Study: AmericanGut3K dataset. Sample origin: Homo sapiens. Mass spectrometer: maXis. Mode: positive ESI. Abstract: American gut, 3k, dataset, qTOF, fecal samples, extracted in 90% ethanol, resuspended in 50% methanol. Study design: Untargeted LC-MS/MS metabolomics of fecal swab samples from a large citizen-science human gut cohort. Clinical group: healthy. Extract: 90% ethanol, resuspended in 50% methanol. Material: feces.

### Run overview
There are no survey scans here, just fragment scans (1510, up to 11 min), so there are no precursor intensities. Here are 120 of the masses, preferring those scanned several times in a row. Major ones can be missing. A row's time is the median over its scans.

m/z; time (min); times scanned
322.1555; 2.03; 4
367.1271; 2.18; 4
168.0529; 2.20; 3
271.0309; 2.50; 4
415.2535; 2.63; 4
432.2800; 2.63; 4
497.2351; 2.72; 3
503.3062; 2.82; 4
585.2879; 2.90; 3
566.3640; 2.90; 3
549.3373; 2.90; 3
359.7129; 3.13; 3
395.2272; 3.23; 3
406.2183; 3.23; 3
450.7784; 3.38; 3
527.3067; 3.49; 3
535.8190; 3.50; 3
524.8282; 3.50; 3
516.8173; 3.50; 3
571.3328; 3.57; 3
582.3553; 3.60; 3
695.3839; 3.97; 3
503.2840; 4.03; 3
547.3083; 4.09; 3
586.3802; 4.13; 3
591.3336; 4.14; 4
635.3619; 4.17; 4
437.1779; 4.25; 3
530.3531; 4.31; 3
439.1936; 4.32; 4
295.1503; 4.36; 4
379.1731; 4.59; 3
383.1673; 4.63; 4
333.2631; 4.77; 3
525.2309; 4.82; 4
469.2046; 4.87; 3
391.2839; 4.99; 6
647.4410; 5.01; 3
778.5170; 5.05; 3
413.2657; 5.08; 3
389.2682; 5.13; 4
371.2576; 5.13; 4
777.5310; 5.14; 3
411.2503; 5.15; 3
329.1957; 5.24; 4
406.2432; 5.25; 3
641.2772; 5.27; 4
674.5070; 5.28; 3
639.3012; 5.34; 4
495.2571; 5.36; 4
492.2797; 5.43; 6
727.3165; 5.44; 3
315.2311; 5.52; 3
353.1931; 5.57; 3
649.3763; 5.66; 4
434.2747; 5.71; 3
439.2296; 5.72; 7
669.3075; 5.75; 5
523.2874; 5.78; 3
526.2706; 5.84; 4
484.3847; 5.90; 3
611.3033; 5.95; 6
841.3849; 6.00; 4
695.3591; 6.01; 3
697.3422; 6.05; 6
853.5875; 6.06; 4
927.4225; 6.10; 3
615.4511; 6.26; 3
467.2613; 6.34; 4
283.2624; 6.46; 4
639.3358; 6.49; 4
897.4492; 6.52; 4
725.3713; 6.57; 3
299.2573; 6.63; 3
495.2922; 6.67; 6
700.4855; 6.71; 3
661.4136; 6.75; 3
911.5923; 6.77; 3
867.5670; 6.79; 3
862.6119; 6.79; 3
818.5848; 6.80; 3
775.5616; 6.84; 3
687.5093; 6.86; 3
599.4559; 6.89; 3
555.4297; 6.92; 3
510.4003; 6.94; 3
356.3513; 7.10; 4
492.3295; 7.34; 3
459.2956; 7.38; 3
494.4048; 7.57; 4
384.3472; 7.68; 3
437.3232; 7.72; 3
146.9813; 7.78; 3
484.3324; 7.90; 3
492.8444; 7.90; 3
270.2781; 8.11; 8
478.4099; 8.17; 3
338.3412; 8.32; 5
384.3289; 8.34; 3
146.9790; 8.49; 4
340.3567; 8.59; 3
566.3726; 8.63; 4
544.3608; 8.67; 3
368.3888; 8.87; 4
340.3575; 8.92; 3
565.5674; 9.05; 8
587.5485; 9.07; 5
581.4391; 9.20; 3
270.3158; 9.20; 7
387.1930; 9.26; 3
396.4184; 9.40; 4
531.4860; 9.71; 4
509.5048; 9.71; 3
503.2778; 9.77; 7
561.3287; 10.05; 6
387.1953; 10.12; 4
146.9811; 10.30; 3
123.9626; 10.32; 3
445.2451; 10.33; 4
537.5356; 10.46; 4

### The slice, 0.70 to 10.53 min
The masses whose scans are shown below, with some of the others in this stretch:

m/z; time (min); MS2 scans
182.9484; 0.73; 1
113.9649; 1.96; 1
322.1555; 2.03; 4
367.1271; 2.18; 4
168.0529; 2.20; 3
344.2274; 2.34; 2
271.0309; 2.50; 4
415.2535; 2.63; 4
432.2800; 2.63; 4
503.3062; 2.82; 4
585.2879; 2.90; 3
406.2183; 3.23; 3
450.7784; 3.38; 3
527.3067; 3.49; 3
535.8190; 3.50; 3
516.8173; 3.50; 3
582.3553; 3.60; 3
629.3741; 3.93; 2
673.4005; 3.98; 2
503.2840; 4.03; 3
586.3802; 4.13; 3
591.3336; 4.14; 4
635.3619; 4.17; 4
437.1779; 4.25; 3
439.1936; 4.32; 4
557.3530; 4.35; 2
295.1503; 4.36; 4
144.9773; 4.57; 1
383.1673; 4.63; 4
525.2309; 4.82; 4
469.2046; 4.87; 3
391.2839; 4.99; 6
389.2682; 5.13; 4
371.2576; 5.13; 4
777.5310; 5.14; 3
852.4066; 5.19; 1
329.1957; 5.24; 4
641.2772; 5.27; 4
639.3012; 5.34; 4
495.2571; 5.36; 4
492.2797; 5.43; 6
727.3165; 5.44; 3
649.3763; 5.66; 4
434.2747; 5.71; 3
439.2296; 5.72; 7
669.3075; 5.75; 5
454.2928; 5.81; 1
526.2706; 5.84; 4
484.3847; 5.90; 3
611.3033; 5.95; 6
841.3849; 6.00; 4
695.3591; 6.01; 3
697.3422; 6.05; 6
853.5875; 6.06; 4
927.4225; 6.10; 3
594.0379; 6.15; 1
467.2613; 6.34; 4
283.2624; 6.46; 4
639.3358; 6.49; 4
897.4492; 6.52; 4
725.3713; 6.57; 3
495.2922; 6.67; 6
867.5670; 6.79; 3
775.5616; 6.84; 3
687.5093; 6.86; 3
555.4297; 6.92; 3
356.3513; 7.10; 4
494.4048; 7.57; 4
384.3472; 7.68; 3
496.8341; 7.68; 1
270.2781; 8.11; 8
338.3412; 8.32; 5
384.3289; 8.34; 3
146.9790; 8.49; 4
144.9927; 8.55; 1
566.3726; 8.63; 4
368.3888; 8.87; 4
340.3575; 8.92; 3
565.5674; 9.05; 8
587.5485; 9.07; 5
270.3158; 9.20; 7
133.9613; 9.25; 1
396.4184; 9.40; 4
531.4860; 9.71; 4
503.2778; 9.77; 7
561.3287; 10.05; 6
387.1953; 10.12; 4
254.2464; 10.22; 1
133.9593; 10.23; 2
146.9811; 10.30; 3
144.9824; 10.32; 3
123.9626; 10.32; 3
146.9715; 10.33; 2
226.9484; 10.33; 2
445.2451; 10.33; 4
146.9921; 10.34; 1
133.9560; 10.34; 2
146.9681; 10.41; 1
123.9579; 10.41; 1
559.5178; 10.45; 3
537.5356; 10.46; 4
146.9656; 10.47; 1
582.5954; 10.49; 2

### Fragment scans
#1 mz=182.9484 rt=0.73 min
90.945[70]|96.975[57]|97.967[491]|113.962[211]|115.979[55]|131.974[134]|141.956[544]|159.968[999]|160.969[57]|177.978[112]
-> Likely inorganic or metal-containing ion.

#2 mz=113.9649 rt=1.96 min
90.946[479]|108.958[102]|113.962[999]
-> Likely inorganic or metal-containing ion.

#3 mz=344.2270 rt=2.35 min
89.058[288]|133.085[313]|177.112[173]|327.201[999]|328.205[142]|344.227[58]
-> Best structure, with high confidence: heptaethylene glycol, OCCOCCOCCOCCOCCOCCOCCO (C14H30O8, [M+NH4]+). Class: Organooxygen compounds.
Peak assignments:
m/z 344.227 precursor
m/z 327.201 C14H31O8+ (loss of NH3)
m/z 177.112 C8H17O4+ (piece *CCOCCOCCOCCO)
m/z 133.085 C6H13O3+ (piece *CCOCCOCCO)
m/z 89.058 C4H9O2+ (piece *CCOCCO)
Structure candidates for C14H30O8 [M+NH4]+, most likely first:
heptaethylene glycol, OCCOCCOCCOCCOCCOCCOCCO: 0.97
none of these: 0.03

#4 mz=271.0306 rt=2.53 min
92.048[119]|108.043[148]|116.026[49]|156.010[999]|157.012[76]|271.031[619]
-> Level 2: sulfamethizole | C9H10N4O2S2 | [M+H]+ | Cc1nnc(NS(=O)(=O)c2ccc(N)cc2)s1. (Benzene and substituted derivatives).
Peak assignments:
m/z 271.031 precursor
m/z 156.010 C6H6NO2S+ (piece *S(=O)(=O)c1ccc(N)cc1)
m/z 108.043 C4H4N4+•
m/z 92.048 C6H6N+ (piece *c1ccc(N)cc1)

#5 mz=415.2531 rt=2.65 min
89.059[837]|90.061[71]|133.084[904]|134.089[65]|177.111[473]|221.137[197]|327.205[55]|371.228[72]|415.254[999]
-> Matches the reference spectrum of Nonaethylene glycol. Formula C18H38O10, ion [M+H]+, structure O(CCO)CCOCCOCCOCCOCCOCCOCCOCCO. Class: Organic oxygen compounds / Organooxygen compounds.
Peak assignments:
m/z 415.254 precursor
m/z 371.228 C16H35O9+ (loss of C2H4O)
m/z 221.137 C10H21O5+ (piece *CCOCCOCCOCCOCCO)
m/z 177.111 C8H17O4+ (piece *CCOCCOCCOCCO)
m/z 89.059 C4H9O2+ (piece *CCOCCO)

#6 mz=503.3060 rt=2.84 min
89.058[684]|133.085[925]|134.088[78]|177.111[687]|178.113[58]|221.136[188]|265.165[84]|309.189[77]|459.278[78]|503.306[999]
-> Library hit: undecaethylene glycol; C22H46O12; [M+H]+; OCCOCCOCCOCCOCCOCCOCCOCCOCCOCCOCCO.
Peak assignments:
m/z 503.306 precursor
m/z 265.165 C12H25O6+ (piece *CCOCCOCCOCCOCCOCCO)
m/z 177.111 C8H17O4+ (piece *CCOCCOCCOCCO)
m/z 133.085 C6H13O3+ (piece *CCOCCOCCO)

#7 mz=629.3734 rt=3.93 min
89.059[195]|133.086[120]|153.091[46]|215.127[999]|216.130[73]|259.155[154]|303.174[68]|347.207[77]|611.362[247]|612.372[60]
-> Ion C29H57O14+, likely [M+H]+ of C29H56O14; structure open.
Peak assignments:
m/z 611.362 C29H55O13+ (loss of H2O)
m/z 347.207 C17H31O7+
m/z 303.174 C22H23O+
m/z 215.127 C11H19O4+
m/z 153.091 C9H13O2+
m/z 133.086 C6H13O3+
m/z 89.059 C4H9O2+
Structure candidates for C29H56O14 [M+H]+, most likely first:
O=C(O)CCCCCCCC(=O)OCCOCCOCCOCCOCCOCCOCCOCCOCCOCCO (in silico): 0.20
none of these: 0.80

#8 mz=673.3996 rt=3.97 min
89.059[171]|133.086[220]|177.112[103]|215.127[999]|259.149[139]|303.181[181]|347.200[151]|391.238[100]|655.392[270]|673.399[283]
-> Ion C31H61O15+, likely [M+H]+ of C31H60O15; structure open.
Peak assignments:
m/z 673.399 precursor
m/z 655.392 C31H59O14+ (loss of H2O)
m/z 347.200 C24H27O2+
m/z 303.181 C15H27O6+
m/z 259.149 C20H19+
m/z 215.127 C11H19O4+
m/z 177.112 C8H17O4+
m/z 133.086 C6H13O3+
m/z 89.059 C4H9O2+
Structure candidates for C31H60O15 [M+H]+, most likely first:
O=C(O)CCCCCCCC(=O)OCCOCCOCCOCCOCCOCCOCCOCCOCCOCCOCCO (in silico): 0.22
none of these: 0.78

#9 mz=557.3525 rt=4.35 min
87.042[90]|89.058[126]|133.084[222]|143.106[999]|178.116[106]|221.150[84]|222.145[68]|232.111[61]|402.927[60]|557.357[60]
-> The ion is C26H53O12+.
Peak assignments:
m/z 557.357 precursor
m/z 143.106 C8H15O2+

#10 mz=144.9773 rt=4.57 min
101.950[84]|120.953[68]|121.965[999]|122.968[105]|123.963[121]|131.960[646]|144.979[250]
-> Likely inorganic or metal-containing ion.

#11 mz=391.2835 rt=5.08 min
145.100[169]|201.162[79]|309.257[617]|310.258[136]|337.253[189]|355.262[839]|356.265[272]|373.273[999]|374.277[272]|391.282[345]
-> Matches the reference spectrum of 12-Ketolithocholic acid. Formula C24H38O4, ion [M+H]+, structure CC(CCC(=O)O)C1CCC2C3CCC4CC(O)CCC4(C)C3CC(=O)C12C.
Peak assignments:
m/z 391.282 precursor
m/z 373.273 C24H37O3+ (loss of H2O)
m/z 355.262 C24H35O2+ (loss of 2 H2O)
m/z 337.253 C24H33O+ (loss of 3 H2O)
m/z 309.257 C23H33+
m/z 201.162 C15H21+
m/z 145.100 C11H13+

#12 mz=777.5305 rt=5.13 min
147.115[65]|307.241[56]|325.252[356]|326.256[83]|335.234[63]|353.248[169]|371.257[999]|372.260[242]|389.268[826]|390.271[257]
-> The ion is C48H73O8+.
Peak assignments:
m/z 389.268 C24H37O4+
m/z 371.257 C24H35O3+
m/z 353.248 C24H33O2+
m/z 335.234 C24H31O+
m/z 325.252 C23H33O+
m/z 307.241 C23H31+

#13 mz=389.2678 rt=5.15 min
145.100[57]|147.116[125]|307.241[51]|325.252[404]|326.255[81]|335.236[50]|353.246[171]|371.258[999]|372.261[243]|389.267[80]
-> The ion is C24H37O4+. Class: Steroids and steroid derivatives.
Peak assignments:
m/z 389.267 precursor
m/z 371.258 C24H35O3+ (loss of H2O)
m/z 353.246 C24H33O2+ (loss of 2 H2O)
m/z 335.236 C24H31O+ (loss of 3 H2O)
m/z 325.252 C23H33O+ (loss of CH2O2 + H2O)
m/z 307.241 C23H31+
m/z 147.116 C11H15+
m/z 145.100 C11H13+

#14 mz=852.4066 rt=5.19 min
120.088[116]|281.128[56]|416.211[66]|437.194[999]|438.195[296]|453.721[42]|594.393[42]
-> Best ion formula, uncertain: C48H60NaO12+. What was isolated is the M+1 isotope of that ion.

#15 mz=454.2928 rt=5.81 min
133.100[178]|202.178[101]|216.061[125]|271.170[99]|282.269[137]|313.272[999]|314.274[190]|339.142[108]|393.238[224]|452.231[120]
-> LPE 16:0, C21H44NO7P, [M+H]+; lysophosphatidylethanolamine by its class-specific fragments.
Peak assignments:
m/z 393.238 C19H38O6P+ (loss of C2H7NO)
m/z 313.272 C19H37O3+

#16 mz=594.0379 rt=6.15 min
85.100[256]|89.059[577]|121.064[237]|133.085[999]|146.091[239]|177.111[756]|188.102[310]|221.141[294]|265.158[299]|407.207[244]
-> Formula only (level 4): C21H17BrFN7O8, [M+H]+.
Peak assignments:
m/z 146.091 C5H12N3O2+
m/z 89.059 C4H9O2+

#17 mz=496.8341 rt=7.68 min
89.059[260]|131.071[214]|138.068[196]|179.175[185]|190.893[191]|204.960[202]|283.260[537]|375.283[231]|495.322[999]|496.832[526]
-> Fragments with one fitting formula: 131.071 C6H11O3+, 89.059 C4H9O2+.

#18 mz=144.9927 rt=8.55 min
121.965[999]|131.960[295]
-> Likely inorganic or metal-containing ion.

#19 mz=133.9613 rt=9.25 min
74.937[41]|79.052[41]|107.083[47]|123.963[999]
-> Likely inorganic or metal-containing ion.

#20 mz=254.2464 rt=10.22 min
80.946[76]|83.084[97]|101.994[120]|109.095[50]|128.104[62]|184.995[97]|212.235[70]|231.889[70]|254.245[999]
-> Best ion formula, uncertain: C16H32NO+. A better scan would help confirm this.

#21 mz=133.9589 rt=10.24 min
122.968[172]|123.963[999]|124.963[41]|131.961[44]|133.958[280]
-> Likely inorganic or metal-containing ion.

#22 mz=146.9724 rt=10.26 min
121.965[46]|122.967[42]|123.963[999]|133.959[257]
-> Likely inorganic or metal-containing ion.

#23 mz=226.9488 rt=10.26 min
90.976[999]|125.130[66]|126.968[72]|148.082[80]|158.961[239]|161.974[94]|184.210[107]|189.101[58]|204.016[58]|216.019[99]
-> Likely salt cluster ion.

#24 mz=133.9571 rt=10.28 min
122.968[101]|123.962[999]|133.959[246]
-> Likely inorganic or metal-containing ion. A better scan would help confirm this.

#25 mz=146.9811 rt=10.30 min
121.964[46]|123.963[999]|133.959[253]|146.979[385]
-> Likely inorganic or metal-containing ion.

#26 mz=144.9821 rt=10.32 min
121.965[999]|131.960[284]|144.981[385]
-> Likely inorganic or metal-containing ion.

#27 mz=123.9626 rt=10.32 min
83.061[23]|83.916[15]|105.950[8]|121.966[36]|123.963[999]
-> Likely inorganic or metal-containing ion. A better scan would help confirm this.

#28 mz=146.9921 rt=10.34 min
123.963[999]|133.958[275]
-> Likely inorganic or metal-containing ion.

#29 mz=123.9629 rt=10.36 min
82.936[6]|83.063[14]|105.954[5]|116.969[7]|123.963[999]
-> Likely inorganic or metal-containing ion. A better scan would help confirm this.

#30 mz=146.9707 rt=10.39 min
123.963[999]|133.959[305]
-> Likely inorganic or metal-containing ion.

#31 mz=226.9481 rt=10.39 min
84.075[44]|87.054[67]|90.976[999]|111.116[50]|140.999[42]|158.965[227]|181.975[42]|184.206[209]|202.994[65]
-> Likely inorganic or metal-containing ion. A better scan would help confirm this.

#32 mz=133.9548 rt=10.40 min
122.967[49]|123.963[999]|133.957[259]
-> Likely inorganic or metal-containing ion.

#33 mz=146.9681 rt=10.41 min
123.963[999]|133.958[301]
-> Likely inorganic or metal-containing ion.

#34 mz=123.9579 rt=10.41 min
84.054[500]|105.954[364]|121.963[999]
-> Likely inorganic or metal-containing ion. A better scan would help confirm this.

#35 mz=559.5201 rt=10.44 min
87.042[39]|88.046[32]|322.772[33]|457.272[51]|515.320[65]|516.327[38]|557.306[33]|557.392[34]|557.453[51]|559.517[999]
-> Best ion formula, uncertain: C34H68N2NaO2+. Another ion of the same compound would help confirm this.

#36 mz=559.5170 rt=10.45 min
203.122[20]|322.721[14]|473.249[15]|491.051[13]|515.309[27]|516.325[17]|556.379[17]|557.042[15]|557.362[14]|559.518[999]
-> Best ion formula, uncertain: C34H68N2NaO2+. Another ion of the same compound would help confirm this.

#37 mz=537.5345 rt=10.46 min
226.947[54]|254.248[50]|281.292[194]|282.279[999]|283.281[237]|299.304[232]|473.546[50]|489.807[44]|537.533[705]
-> Ion C34H69N2O2+, likely [M+H]+ of C34H68N2O2; structure open. A better scan would help confirm this.
Peak assignments:
m/z 537.533 precursor
m/z 299.304 C18H39N2O+
m/z 282.279 C18H36NO+
m/z 254.248 C16H32NO+
Structure candidates for C34H68N2O2 [M+H]+, most likely first:
N-[2-(hexadecanoylamino)ethyl]hexadecanamide, CCCCCCCCCCCCCCCC(=O)NCCNC(=O)CCCCCCCCCCCCCCC: 0.45
none of these: 0.55

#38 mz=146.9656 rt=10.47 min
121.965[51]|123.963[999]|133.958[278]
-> Likely inorganic or metal-containing ion.

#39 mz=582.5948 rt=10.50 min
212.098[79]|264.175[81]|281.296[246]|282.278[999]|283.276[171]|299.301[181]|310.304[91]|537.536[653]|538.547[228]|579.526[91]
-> Best ion formula, uncertain: C36H76N3O2+. A better scan would help confirm this.
Peak assignments:
m/z 537.536 C34H69N2O2+ (loss of C2H7N)
m/z 282.278 C18H36NO+
m/z 281.296 C18H37N2+
Structure candidates for C36H72N2O2 [M+NH4]+, most likely first:
N-[2-(hexadecanoylamino)ethyl]octadecanamide, CCCCCCCCCCCCCCCCCC(=O)NCCNC(=O)CCCCCCCCCCCCCCC: 0.30
none of these: 0.70

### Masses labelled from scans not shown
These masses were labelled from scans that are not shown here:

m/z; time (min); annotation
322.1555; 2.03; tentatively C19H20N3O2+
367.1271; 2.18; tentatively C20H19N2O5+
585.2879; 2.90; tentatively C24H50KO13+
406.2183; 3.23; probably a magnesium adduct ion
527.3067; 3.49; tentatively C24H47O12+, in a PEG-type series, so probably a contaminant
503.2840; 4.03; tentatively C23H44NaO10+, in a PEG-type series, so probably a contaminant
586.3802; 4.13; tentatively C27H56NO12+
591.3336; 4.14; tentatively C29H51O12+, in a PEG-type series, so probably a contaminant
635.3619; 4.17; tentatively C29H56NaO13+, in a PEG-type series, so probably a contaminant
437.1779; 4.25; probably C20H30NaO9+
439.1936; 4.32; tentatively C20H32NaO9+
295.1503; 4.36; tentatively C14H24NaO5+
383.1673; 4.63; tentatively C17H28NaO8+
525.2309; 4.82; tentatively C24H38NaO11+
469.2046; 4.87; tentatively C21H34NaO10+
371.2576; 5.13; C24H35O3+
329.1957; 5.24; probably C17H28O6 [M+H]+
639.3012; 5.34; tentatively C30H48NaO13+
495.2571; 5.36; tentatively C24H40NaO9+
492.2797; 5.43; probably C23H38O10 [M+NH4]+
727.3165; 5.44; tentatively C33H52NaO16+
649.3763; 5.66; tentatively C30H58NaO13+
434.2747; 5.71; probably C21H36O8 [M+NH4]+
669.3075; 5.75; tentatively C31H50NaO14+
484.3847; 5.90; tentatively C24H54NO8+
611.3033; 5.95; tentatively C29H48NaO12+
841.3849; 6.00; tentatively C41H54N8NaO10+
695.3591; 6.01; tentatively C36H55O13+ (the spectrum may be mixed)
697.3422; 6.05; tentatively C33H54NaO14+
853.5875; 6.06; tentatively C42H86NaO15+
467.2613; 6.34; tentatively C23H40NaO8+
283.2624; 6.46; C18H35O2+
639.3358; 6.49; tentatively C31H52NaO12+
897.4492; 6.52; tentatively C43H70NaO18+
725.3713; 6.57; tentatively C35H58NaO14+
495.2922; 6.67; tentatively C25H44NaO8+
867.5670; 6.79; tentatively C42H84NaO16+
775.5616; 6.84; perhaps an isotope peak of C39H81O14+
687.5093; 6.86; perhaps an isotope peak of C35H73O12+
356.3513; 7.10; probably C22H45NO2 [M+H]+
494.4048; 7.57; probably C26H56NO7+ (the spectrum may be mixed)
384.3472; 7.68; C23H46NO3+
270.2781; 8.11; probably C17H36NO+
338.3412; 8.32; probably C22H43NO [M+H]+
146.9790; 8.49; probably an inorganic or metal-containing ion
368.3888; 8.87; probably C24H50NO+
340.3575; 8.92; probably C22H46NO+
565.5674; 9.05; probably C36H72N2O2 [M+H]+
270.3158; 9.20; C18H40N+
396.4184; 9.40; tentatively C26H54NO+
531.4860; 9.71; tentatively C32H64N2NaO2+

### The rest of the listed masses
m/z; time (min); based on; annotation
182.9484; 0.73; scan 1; probably an inorganic or metal-containing ion
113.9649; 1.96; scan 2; probably an inorganic or metal-containing ion
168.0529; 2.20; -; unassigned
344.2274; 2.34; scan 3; heptaethylene glycol, C14H30O8 [M+NH4]+, usually a lab contaminant
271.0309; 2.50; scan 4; putatively sulfamethizole, C9H10N4O2S2 [M+H]+, often an added standard
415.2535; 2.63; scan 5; putatively Nonaethylene glycol, C18H38O10 [M+H]+, usually a lab contaminant
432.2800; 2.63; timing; probably [M+NH4]+ of the molecule that gives 415.2535 (putatively Nonaethylene glycol), usually a lab contaminant
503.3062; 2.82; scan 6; putatively undecaethylene glycol, C22H46O12 [M+H]+, usually a lab contaminant
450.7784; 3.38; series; likely an ethoxylated polymer, in a series with steps of C2H4O
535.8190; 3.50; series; likely an ethoxylated polymer, in a series with steps of C2H4O
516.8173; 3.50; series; likely an ethoxylated polymer, in a series with steps of C2H4O
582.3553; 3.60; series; likely an ethoxylated polymer, in a series with steps of C2H4O
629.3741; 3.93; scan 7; probably C29H56O14 [M+H]+, in a PEG-type series, so probably a contaminant
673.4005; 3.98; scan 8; probably C31H60O15 [M+H]+, in a PEG-type series, so probably a contaminant
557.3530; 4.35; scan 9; C26H53O12+, in a PEG-type series, so probably a contaminant
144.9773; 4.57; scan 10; probably an inorganic or metal-containing ion
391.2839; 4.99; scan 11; putatively 12-Ketolithocholic acid, C24H38O4 [M+H]+
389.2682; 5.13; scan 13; C24H37O4+
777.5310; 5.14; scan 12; C48H73O8+
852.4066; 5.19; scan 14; perhaps an isotope peak of C48H60NaO12+
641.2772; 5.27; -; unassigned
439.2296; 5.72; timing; probably [M+Na]+ of the molecule that gives 434.2747 (C21H36O8)
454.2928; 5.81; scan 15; LPE 16:0, C21H44NO7P [M+H]+
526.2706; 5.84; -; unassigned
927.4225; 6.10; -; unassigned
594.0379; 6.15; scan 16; probably C21H17BrFN7O8 [M+H]+
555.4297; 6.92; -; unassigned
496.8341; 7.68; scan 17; unassigned
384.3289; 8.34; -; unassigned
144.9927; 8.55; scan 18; probably an inorganic or metal-containing ion
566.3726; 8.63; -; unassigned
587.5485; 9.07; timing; probably [M+Na]+ of the molecule that gives 565.5674 (C36H72N2O2)
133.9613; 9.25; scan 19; probably an inorganic or metal-containing ion
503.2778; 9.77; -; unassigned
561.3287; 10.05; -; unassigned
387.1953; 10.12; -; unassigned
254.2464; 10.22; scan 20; tentatively C16H32NO+
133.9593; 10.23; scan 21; probably an inorganic or metal-containing ion
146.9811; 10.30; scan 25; probably an inorganic or metal-containing ion
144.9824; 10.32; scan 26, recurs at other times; probably an inorganic or metal-containing ion (perhaps background, or a peak's tail)
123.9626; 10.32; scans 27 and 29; probably an inorganic or metal-containing ion
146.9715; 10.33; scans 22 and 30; probably an inorganic or metal-containing ion
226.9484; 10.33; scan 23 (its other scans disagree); probably a salt cluster ion
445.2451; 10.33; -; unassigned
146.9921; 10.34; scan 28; probably an inorganic or metal-containing ion
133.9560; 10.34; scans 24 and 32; probably an inorganic or metal-containing ion
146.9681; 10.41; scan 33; probably an inorganic or metal-containing ion
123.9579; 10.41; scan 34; probably an inorganic or metal-containing ion
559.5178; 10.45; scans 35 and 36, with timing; probably [M+Na]+ of the molecule that gives 537.5356 (C34H68N2O2)
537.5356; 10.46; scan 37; probably C34H68N2O2 [M+H]+
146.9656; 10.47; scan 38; probably an inorganic or metal-containing ion
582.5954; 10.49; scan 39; tentatively C36H76N3O2+

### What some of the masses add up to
- At 2.63 min, 2 masses probably come from one molecule, putatively Nonaethylene glycol (C18H38O10), usually a lab contaminant: 415.2535 [M+H]+ and 432.2800 [M+NH4]+.
- At 5.71 min, 2 masses probably come from one molecule, C21H36O8: 434.2747 [M+NH4]+ and 439.2296 [M+Na]+.
- At 9.05 min, 2 masses probably come from one molecule, C36H72N2O2: 565.5674 [M+H]+ and 587.5485 [M+Na]+.
- At 10.46 min, 2 masses probably come from one molecule, C34H68N2O2: 537.5356 [M+H]+ and 559.5178 [M+Na]+.